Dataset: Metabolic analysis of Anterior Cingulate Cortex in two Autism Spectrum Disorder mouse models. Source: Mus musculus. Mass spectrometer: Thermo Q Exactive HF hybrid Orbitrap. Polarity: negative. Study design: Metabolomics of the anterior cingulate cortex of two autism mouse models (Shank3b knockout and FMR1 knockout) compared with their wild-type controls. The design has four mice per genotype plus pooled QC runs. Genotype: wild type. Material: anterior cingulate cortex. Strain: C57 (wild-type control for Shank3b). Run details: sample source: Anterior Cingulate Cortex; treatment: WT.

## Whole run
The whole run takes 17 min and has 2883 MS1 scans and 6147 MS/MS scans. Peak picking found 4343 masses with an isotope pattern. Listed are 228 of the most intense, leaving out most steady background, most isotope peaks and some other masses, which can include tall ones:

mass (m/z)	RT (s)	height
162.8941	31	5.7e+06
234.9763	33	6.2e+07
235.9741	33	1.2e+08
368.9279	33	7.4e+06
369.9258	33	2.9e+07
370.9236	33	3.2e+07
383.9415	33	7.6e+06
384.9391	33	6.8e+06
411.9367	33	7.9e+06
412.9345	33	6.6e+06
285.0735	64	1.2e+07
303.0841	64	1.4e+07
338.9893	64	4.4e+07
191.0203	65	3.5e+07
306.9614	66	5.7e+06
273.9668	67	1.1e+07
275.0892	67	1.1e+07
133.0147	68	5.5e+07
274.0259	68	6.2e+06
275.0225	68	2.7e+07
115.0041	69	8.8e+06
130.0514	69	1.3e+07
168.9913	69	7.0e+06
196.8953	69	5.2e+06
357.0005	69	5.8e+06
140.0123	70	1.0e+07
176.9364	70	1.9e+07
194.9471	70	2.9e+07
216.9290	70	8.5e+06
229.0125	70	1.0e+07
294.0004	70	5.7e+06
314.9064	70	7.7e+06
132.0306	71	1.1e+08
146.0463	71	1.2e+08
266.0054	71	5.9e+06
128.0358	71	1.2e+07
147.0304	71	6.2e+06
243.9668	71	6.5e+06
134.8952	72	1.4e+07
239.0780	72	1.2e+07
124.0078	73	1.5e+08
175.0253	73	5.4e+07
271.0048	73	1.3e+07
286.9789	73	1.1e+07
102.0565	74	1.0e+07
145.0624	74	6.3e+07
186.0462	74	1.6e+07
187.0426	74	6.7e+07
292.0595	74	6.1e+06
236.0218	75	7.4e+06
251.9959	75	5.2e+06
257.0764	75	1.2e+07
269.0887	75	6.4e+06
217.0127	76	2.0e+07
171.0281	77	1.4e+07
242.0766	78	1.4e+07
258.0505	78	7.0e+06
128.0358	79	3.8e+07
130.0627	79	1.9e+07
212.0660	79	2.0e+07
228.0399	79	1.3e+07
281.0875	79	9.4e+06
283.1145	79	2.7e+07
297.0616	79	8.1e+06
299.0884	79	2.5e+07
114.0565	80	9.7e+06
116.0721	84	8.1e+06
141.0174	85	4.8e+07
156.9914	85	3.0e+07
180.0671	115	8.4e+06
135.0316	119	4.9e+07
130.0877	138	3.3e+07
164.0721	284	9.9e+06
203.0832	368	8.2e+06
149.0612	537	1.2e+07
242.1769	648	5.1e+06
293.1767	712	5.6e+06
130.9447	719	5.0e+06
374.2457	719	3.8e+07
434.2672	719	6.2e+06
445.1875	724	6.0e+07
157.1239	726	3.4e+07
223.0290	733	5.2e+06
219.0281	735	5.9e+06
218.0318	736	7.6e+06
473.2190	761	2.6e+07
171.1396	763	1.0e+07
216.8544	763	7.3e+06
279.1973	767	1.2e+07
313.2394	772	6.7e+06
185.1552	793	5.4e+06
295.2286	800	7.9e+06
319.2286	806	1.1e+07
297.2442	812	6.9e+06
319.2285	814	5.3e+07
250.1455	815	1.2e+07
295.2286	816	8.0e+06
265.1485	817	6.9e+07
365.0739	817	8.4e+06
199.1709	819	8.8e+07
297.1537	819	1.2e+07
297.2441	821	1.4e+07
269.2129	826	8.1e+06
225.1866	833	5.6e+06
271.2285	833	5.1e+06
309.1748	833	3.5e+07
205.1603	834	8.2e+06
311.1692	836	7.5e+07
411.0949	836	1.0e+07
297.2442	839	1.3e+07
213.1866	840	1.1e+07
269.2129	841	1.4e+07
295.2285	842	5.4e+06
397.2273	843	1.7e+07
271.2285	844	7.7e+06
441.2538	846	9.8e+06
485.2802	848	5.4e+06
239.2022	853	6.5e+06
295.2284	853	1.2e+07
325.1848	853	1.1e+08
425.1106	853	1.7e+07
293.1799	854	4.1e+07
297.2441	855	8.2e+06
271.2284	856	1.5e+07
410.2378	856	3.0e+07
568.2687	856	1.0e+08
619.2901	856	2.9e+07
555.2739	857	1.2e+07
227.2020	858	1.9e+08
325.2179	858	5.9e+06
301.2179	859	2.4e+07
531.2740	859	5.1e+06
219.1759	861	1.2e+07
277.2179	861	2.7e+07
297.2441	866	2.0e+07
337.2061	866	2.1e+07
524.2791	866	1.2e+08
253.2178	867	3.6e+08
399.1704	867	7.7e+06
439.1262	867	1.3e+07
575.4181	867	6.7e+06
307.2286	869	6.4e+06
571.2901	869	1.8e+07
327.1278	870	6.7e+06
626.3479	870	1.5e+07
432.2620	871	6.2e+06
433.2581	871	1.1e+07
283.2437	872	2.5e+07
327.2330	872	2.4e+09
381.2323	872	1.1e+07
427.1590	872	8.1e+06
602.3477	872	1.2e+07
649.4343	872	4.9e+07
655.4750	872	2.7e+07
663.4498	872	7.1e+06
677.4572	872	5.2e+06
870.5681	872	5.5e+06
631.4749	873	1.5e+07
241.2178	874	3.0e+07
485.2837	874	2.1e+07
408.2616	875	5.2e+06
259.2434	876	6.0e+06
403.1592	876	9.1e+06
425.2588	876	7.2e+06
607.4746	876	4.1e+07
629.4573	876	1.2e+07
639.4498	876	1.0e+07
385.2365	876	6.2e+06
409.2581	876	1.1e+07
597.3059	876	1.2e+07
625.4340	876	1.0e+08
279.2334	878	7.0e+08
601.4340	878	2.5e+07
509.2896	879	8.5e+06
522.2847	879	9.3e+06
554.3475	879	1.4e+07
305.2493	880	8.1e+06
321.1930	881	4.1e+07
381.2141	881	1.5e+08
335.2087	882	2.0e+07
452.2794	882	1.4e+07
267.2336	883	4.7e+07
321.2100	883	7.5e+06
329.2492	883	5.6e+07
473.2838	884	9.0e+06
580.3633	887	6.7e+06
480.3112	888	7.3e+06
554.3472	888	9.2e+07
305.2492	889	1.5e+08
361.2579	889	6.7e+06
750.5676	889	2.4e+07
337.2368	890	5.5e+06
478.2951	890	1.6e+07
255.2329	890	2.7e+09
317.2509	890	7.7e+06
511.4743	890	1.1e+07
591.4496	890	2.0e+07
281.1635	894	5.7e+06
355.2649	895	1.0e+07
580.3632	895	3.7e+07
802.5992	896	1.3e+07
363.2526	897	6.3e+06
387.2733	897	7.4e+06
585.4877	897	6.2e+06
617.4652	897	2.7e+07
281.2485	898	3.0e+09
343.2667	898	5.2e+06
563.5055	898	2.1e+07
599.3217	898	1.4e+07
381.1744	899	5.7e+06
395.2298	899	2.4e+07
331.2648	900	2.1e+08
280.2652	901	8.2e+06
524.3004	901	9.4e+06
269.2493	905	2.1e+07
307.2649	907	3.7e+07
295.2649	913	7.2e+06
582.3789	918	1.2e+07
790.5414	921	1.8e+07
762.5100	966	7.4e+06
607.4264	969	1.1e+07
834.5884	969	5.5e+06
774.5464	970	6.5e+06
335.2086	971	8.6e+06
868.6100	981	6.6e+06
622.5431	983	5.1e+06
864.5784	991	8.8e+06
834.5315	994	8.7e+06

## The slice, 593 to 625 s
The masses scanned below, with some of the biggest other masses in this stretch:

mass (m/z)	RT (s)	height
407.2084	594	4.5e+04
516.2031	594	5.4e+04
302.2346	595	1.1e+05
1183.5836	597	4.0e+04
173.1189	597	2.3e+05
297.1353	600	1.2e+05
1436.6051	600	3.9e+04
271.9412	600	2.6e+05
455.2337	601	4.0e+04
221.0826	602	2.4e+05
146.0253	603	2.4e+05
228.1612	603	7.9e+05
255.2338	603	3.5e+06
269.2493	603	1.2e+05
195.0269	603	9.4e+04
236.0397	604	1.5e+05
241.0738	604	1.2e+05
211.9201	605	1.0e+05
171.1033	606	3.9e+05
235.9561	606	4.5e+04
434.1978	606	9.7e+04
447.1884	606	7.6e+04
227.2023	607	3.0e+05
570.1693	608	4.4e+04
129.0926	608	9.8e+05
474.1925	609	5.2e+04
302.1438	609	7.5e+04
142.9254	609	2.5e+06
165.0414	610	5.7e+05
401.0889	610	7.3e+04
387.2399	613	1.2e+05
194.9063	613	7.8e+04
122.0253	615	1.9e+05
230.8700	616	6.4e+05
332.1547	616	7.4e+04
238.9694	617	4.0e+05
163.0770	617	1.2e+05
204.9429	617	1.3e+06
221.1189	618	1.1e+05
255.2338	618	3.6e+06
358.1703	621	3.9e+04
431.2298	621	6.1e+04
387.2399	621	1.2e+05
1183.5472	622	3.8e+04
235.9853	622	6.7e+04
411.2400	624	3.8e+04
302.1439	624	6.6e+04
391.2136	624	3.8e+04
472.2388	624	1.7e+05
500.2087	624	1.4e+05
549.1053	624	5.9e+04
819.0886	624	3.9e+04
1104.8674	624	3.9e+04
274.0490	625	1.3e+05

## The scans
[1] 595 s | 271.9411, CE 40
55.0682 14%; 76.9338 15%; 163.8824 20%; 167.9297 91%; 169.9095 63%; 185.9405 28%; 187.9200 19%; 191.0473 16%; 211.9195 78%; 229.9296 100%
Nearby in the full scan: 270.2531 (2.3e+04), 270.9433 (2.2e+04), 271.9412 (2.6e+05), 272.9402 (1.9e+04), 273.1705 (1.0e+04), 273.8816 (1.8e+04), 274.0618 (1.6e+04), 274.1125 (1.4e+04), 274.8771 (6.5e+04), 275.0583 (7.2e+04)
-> Likely inorganic or metal-containing ion. Estimated probability 0.80.

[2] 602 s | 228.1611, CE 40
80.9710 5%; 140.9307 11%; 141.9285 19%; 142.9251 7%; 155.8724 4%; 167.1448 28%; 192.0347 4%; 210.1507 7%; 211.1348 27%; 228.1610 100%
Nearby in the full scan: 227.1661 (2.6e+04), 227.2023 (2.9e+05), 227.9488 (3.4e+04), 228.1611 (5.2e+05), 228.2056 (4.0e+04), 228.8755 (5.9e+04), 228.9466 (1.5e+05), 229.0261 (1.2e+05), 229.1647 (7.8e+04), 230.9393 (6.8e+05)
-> Likely formula C12H23NO3 ([M-H]-, ion C12H22NO3-). Estimated probability 0.98.
Peak assignments: 167.1448 C11H19O- loss of CH3NO2; 210.1507 C12H20NO2- loss of H2O; 211.1348 C12H19O3- loss of NH3; 228.1610 C12H22NO3- precursor
Possible structures for C12H23NO3 [M-H]- (probability): 0.20 12-amino-12-oxododecanoic acid, NC(=O)CCCCCCCCCCC(=O)O (in silico); 0.80 something else

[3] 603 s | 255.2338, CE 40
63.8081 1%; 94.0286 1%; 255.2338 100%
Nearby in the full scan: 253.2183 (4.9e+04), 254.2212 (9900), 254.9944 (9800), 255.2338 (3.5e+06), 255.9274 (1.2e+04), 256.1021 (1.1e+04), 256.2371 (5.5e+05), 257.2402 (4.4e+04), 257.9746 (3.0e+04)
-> Best ion formula, uncertain: C16H31O2-. This scan alone may not settle the call.

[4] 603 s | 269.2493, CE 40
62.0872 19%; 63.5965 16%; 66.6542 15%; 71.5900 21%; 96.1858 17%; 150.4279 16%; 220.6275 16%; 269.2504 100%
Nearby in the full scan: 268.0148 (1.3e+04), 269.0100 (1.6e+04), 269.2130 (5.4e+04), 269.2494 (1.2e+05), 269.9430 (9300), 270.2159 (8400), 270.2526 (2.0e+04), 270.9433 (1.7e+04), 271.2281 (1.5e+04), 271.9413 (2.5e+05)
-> Best ion formula, uncertain: C17H33O2-. This scan alone may not settle the call.

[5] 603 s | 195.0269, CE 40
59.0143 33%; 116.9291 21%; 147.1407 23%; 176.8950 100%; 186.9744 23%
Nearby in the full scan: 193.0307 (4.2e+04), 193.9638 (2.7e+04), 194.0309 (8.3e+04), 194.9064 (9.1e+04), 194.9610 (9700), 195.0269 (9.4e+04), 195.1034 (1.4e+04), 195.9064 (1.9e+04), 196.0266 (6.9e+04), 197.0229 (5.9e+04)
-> Likely inorganic or metal-containing ion. Estimated probability 0.65. The spectrum may be mixed.

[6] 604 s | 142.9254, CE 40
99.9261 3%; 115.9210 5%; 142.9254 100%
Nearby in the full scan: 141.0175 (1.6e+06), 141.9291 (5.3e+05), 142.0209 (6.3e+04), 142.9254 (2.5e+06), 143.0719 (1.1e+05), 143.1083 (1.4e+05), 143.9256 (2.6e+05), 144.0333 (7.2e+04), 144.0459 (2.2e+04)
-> Best ion formula, uncertain: C3BrN2-.

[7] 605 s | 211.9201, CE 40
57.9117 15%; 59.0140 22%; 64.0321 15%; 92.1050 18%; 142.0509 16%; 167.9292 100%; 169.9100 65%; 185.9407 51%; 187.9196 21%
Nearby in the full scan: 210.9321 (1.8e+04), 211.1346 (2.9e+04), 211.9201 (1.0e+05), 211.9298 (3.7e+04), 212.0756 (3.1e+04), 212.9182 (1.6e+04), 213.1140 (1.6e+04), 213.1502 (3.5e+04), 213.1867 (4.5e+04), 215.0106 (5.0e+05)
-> Likely inorganic or metal-containing ion. Estimated probability 0.80.

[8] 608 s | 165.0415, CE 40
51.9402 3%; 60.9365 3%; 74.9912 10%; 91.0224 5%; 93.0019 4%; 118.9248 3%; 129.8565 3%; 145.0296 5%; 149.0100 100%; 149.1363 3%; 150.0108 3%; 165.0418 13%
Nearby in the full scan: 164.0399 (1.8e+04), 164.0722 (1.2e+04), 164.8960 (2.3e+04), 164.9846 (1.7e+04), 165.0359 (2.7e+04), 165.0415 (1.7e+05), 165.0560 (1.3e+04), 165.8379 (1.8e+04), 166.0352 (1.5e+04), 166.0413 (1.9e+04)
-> Formula candidates: C6H13OS2-, score 0.59. Top candidate: [M-H]- of C6H14OS2. Under C6H13OS2-: assigned product ions: 149.0100 C5H9OS2-, 91.0224 C3H7OS-, 74.9912 C2H3OS-.

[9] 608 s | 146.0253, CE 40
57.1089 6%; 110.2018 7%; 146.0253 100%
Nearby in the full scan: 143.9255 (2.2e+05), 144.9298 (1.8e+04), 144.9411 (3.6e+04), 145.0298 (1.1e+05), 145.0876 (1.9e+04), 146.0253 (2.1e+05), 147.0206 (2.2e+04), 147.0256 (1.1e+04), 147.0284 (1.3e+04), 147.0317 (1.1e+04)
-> Best ion formula, uncertain: C8H4NO2-. This scan alone may not settle the call.

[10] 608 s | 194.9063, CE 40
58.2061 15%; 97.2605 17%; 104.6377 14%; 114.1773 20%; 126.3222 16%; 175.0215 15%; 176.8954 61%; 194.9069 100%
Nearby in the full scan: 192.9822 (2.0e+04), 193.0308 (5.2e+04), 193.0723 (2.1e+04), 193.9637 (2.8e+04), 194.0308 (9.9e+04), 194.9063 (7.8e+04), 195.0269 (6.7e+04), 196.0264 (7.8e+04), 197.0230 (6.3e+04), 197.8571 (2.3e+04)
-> Likely inorganic or metal-containing ion. This scan alone may not settle the call. Estimated probability 0.78.

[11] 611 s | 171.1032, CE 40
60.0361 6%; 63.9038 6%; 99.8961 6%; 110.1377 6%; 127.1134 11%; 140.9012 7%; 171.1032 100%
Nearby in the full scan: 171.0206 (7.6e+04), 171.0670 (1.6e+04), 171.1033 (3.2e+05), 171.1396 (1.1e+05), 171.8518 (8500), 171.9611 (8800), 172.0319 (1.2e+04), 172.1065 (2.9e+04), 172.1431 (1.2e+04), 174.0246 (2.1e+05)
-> Ion formula C9H15O3-; adduct and structure open.

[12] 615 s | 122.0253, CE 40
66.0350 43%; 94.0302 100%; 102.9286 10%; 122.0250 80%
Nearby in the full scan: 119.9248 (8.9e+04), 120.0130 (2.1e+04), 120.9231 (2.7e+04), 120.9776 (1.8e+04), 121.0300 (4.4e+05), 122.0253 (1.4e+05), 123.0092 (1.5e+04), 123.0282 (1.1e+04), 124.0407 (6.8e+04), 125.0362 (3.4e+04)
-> Likely formula C6H5NO2 ([M-H]-, ion C6H4NO2-). Estimated probability 0.89.
Peak assignments: 66.0350 C4H4N- loss of C2O2; 94.0302 C5H4NO- loss of CO; 122.0250 C6H4NO2- precursor

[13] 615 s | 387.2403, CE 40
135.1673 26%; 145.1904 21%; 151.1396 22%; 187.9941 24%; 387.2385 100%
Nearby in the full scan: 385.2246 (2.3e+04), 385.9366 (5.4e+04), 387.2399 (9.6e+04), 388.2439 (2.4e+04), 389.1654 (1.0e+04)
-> Best ion formula, uncertain: C20H35O7-. Another ion of the same compound would help confirm this.

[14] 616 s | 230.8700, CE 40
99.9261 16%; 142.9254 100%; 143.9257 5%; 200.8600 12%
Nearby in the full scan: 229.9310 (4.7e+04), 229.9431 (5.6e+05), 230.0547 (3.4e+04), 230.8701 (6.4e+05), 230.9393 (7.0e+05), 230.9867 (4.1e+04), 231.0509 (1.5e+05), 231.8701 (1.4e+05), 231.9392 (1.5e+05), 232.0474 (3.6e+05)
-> Likely inorganic or metal-containing ion. Estimated probability 0.80. The spectrum may be mixed.

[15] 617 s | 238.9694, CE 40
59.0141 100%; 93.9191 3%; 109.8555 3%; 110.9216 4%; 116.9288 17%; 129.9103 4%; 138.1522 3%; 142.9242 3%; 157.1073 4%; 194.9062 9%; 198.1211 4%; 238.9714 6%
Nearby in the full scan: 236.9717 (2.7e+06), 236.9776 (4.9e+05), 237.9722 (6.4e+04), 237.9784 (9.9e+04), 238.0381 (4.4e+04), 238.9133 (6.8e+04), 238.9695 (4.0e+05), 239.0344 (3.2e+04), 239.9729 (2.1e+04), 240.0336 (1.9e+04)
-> Formula candidates: C6H7O6S2-, score 0.37.

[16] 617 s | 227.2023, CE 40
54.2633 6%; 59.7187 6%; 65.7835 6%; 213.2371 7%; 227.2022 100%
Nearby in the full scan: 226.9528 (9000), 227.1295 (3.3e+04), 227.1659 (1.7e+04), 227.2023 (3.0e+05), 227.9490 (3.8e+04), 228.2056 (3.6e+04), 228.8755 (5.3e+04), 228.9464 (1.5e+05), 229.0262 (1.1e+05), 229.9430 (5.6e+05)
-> Best ion formula, uncertain: C14H27O2-. This scan alone may not settle the call.

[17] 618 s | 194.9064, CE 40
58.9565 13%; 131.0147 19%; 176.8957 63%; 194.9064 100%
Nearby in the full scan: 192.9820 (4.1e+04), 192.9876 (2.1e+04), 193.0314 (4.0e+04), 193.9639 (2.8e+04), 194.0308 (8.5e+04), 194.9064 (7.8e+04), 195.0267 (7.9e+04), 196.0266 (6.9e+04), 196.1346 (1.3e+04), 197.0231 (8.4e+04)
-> Likely inorganic or metal-containing ion. This scan alone may not settle the call. Estimated probability 0.78. The spectrum may be mixed.

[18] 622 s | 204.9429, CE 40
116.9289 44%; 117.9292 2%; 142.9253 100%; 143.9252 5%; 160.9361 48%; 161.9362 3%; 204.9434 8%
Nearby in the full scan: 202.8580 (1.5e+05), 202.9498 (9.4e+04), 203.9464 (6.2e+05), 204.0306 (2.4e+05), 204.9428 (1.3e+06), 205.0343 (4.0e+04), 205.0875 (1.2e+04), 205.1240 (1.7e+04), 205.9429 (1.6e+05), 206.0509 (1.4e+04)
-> Likely inorganic or metal-containing ion. Estimated probability 0.80.

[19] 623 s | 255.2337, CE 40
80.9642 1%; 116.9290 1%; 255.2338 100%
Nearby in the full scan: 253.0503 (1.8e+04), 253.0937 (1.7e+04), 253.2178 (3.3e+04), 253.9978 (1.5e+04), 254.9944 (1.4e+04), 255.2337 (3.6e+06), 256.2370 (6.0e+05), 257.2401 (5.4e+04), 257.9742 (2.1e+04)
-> Best ion formula, uncertain: C16H31O2-. This scan alone may not settle the call.

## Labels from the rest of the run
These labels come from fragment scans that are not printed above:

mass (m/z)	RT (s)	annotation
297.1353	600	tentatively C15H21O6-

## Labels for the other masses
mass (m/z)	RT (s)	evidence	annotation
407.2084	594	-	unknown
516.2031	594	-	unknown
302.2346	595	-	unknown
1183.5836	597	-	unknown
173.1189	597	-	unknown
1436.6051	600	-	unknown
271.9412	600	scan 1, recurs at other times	probably an inorganic or metal-containing ion (perhaps background, or a peak's tail)
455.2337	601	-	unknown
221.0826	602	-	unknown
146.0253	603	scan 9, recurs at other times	tentatively C8H4NO2- (perhaps background, or a peak's tail)
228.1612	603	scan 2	probably C12H23NO3 [M-H]-
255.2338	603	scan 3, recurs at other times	tentatively C16H31O2- (perhaps background, or a peak's tail)
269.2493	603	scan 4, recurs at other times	tentatively C17H33O2- (perhaps background, or a peak's tail)
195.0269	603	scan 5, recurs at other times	probably an inorganic or metal-containing ion (perhaps background, or a peak's tail)
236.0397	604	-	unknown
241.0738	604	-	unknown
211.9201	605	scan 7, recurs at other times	probably an inorganic or metal-containing ion (perhaps background, or a peak's tail)
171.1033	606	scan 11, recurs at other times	probably C9H15O3- (perhaps background, or a peak's tail)
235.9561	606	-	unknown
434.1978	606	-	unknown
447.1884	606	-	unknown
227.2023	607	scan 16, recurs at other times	tentatively C14H27O2- (perhaps background, or a peak's tail)
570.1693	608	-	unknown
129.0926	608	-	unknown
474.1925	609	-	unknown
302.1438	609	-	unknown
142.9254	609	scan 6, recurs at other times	tentatively C3BrN2- (perhaps background, or a peak's tail)
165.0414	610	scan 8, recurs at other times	unknown (perhaps background, or a peak's tail)
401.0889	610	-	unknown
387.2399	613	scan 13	tentatively C20H35O7-
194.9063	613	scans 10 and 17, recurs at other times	probably an inorganic or metal-containing ion (perhaps background, or a peak's tail)
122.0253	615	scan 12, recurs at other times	probably C6H5NO2 [M-H]- (perhaps background, or a peak's tail)
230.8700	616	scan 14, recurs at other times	probably an inorganic or metal-containing ion (perhaps background, or a peak's tail)
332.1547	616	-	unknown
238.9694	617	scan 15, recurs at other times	unknown (perhaps background, or a peak's tail)
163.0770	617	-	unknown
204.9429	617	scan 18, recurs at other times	probably an inorganic or metal-containing ion (perhaps background, or a peak's tail)
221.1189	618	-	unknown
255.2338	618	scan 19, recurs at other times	tentatively C16H31O2- (perhaps background, or a peak's tail)
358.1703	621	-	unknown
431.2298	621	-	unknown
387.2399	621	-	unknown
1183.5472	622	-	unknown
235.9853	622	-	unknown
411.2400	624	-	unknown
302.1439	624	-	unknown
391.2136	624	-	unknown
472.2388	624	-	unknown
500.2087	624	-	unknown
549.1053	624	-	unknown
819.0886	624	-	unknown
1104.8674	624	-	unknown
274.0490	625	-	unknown